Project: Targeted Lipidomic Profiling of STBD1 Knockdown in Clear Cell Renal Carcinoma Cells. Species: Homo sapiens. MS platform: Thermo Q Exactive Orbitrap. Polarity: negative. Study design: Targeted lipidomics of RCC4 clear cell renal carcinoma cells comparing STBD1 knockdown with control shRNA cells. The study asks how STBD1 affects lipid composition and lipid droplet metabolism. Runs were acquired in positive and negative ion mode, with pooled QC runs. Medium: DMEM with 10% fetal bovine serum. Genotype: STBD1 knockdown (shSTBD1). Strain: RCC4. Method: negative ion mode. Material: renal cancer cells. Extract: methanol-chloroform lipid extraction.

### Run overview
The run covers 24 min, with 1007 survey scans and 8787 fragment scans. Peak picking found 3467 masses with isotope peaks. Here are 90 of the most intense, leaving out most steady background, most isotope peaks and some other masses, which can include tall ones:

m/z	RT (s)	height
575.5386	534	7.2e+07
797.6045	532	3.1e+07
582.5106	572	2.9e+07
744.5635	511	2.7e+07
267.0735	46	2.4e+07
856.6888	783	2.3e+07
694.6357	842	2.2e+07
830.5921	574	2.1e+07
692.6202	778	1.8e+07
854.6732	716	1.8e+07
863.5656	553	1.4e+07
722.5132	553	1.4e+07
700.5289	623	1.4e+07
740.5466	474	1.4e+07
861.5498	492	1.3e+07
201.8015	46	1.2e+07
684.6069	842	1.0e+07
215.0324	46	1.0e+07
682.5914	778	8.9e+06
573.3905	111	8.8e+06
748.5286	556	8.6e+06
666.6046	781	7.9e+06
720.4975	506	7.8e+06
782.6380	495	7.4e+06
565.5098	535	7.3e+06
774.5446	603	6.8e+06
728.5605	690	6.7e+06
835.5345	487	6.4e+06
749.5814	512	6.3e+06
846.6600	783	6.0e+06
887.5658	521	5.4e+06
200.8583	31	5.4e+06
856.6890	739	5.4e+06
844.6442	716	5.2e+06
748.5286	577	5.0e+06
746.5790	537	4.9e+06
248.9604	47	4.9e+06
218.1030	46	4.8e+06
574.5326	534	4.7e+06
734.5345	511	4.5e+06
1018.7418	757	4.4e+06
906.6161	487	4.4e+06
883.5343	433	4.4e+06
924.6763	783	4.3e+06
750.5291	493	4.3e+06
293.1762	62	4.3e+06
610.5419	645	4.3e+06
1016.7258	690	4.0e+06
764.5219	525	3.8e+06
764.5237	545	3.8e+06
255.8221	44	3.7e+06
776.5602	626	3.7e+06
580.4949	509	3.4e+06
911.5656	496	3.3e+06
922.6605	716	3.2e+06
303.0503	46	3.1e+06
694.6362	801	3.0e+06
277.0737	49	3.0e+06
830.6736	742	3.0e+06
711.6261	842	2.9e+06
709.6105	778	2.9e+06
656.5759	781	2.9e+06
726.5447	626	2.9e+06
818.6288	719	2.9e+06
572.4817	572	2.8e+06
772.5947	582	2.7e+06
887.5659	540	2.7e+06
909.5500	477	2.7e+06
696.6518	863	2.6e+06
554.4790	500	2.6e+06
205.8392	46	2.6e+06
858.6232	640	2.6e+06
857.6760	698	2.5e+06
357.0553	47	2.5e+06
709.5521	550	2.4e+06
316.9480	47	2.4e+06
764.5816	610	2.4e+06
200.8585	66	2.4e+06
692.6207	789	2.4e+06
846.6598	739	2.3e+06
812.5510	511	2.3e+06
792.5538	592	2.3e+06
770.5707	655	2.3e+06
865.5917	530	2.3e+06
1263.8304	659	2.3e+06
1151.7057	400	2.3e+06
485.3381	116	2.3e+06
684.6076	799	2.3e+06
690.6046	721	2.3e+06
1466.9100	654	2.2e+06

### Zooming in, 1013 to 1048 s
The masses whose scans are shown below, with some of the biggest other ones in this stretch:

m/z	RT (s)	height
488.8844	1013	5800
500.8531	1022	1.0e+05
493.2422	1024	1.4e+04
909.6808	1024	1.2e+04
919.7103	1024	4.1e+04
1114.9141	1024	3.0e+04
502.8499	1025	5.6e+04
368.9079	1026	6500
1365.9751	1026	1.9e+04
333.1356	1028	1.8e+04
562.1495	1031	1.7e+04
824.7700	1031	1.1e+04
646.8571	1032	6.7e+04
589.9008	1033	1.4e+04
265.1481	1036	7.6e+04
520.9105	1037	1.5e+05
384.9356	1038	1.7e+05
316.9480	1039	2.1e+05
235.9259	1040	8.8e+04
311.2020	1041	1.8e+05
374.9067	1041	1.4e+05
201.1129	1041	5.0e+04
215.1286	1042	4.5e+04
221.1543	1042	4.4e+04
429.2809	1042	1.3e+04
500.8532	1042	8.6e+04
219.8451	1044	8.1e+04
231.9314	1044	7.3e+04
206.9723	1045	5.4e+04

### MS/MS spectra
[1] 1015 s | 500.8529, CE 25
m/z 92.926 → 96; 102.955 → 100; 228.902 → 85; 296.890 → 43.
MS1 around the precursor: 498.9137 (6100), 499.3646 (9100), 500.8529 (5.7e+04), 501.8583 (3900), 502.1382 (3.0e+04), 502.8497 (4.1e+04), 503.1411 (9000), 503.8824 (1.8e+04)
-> Likely inorganic or metal-containing ion.

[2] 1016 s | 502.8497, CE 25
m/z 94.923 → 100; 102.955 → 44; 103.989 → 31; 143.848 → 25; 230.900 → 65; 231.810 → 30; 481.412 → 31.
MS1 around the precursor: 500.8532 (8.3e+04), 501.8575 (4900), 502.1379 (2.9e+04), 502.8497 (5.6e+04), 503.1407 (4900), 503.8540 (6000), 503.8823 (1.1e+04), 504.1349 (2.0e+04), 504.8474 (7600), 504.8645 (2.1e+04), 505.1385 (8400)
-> Likely inorganic or metal-containing ion.

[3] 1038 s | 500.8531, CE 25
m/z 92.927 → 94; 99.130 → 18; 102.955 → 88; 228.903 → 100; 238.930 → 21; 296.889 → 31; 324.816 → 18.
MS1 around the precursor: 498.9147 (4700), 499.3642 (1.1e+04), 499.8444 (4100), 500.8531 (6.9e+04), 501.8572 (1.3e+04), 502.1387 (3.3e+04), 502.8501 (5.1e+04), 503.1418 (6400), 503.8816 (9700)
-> Likely inorganic or metal-containing ion.

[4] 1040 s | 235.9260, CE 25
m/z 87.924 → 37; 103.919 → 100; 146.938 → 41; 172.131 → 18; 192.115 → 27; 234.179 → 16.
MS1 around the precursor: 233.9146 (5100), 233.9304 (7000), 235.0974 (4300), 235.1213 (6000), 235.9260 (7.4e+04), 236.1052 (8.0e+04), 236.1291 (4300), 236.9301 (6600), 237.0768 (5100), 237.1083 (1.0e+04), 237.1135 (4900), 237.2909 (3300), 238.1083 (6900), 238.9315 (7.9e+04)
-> Likely inorganic or metal-containing ion. The spectrum may be mixed.

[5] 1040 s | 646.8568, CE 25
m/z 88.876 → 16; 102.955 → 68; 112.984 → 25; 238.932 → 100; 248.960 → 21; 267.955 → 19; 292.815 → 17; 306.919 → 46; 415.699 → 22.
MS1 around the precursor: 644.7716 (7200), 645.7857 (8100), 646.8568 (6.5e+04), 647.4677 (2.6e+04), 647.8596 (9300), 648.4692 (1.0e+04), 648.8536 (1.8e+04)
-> Likely inorganic or metal-containing ion.

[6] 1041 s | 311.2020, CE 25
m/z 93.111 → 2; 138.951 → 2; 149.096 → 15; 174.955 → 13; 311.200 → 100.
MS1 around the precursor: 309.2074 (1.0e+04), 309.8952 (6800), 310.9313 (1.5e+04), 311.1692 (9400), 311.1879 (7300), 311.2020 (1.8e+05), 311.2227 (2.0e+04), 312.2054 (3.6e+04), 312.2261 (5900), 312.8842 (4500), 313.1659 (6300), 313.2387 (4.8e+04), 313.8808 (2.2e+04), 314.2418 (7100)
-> Tentative composition C21H27O2-. A better scan would help confirm this.

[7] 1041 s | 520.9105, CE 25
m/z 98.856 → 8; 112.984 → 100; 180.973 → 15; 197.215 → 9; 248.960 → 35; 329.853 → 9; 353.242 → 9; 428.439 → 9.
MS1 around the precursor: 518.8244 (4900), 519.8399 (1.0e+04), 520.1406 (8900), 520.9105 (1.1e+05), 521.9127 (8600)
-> Likely inorganic or metal-containing ion.

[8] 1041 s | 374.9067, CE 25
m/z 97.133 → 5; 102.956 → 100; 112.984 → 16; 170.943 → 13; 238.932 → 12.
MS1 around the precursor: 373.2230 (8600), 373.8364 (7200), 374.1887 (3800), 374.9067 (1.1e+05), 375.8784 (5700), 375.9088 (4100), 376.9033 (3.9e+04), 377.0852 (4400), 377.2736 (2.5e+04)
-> Probably not a sample metabolite as such: salt cluster ion, C5H5O10ClNa5-.

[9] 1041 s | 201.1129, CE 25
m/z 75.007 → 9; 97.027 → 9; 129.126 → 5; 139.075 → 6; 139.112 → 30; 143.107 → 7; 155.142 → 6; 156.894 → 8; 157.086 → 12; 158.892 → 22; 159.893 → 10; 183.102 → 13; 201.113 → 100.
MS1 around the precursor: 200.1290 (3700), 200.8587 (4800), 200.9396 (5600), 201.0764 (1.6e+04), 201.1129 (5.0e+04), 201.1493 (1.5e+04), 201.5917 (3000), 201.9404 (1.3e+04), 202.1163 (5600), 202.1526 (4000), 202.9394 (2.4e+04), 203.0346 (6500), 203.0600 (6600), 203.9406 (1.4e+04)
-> Tentative composition C10H17O4-. This spectrum alone may not be enough to confirm it.

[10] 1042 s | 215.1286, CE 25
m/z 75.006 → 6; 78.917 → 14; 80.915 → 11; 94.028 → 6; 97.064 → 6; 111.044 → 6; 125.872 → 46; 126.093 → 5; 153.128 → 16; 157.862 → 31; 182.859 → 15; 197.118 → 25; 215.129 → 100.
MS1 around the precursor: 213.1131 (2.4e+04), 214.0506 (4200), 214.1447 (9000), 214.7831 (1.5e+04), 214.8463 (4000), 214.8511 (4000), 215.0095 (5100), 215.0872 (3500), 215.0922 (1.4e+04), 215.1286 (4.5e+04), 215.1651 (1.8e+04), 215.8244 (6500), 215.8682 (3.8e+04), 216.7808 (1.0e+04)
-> Tentative composition C11H19O4-. This spectrum alone may not be enough to confirm it. The spectrum may be mixed.

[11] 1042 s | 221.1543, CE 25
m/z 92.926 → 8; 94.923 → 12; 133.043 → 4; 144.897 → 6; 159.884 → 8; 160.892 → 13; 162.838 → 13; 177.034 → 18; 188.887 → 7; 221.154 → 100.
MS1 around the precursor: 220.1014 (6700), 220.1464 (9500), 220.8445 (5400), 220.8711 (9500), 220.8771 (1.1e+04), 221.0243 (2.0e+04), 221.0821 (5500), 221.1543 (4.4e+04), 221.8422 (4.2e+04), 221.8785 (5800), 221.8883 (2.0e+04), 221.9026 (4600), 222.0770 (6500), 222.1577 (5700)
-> Composition C14H21O2-; not identified further. Possibly formed in the source. The spectrum may be mixed.

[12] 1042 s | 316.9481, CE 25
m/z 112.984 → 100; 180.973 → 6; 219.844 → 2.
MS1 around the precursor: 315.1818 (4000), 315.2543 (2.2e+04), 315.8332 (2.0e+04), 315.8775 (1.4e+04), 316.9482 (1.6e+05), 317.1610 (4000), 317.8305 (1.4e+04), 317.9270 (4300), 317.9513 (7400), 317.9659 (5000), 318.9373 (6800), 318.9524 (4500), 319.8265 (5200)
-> Likely inorganic or metal-containing ion.

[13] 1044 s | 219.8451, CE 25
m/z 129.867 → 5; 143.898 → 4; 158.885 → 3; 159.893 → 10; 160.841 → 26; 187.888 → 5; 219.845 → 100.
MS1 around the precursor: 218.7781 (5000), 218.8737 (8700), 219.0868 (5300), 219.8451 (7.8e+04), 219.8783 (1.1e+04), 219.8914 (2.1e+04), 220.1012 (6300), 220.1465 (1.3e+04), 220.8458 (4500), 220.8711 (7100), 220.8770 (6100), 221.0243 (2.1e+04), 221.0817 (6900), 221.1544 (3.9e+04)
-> Likely inorganic or metal-containing ion.

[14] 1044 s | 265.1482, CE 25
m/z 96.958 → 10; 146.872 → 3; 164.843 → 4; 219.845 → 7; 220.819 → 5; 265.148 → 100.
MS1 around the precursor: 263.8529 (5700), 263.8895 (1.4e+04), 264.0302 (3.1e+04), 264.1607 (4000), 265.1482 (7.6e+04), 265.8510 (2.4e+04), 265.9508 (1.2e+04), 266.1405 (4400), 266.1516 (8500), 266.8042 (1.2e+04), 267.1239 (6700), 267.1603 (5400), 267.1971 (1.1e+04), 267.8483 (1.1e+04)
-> Likely inorganic or metal-containing ion. A better scan would help confirm this.

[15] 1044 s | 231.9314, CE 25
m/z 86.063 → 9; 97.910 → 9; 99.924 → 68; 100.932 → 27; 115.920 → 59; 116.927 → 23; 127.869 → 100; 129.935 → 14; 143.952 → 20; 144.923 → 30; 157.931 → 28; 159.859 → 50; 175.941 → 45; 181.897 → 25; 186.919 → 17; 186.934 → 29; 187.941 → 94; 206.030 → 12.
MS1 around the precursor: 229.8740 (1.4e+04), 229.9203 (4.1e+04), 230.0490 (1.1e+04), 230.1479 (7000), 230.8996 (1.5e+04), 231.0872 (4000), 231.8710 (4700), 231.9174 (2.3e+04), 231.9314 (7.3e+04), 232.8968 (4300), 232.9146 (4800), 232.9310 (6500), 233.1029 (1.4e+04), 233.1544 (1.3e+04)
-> Likely inorganic or metal-containing ion.

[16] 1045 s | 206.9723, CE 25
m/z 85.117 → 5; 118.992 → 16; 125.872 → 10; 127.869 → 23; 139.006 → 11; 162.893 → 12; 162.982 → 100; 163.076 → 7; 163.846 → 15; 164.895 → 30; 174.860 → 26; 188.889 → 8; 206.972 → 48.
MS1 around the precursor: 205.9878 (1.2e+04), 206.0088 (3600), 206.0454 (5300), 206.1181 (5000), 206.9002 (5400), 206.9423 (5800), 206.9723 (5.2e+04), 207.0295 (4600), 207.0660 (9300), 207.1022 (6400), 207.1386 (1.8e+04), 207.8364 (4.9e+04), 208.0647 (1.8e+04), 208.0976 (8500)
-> Likely inorganic or metal-containing ion.

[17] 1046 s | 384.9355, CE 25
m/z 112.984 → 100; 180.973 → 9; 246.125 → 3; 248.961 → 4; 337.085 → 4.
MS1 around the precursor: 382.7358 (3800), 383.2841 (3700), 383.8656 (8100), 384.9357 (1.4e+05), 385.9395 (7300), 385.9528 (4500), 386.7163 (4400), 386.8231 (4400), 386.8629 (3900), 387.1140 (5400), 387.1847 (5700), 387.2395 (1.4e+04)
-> Probably not a sample metabolite as such: salt cluster ion, C6O6F9Na2-.

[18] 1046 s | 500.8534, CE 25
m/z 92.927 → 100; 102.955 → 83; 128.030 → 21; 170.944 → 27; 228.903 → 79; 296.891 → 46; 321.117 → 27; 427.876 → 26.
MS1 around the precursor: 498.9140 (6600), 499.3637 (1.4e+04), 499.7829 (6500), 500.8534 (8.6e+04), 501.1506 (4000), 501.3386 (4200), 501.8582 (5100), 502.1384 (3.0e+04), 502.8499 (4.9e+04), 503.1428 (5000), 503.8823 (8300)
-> Likely inorganic or metal-containing ion.

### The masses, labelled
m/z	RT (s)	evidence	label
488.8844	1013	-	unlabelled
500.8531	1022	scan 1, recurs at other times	probably an inorganic or metal-containing ion (perhaps background, or a peak's tail)
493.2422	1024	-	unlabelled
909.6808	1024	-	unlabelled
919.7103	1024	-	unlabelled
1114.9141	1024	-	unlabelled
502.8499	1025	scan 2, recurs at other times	probably an inorganic or metal-containing ion (perhaps background, or a peak's tail)
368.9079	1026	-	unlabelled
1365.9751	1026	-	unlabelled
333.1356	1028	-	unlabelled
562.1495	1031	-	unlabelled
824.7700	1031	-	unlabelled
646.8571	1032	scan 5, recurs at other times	probably an inorganic or metal-containing ion (perhaps background, or a peak's tail)
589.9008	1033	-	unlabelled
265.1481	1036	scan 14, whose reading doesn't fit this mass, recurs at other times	unlabelled (perhaps background, or a peak's tail)
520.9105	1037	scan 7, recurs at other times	probably an inorganic or metal-containing ion (perhaps background, or a peak's tail)
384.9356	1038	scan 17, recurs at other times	probably a salt cluster ion (perhaps background, or a peak's tail)
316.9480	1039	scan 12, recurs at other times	probably an inorganic or metal-containing ion (perhaps background, or a peak's tail)
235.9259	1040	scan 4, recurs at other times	probably an inorganic or metal-containing ion (perhaps background, or a peak's tail)
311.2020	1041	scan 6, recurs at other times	tentatively C21H27O2- (perhaps background, or a peak's tail)
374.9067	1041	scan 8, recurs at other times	probably a salt cluster ion (perhaps background, or a peak's tail)
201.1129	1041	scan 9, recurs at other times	tentatively C10H17O4- (perhaps background, or a peak's tail)
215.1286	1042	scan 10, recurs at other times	tentatively C11H19O4- (the spectrum may be mixed) (perhaps background, or a peak's tail)
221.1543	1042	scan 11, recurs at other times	probably C14H21O2- (the spectrum may be mixed) (perhaps background, or a peak's tail)
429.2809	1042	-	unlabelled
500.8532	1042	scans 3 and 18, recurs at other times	probably an inorganic or metal-containing ion (perhaps background, or a peak's tail)
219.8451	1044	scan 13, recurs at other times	probably an inorganic or metal-containing ion (perhaps background, or a peak's tail)
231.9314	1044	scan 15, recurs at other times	probably an inorganic or metal-containing ion (perhaps background, or a peak's tail)
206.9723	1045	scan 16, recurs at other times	probably an inorganic or metal-containing ion (perhaps background, or a peak's tail)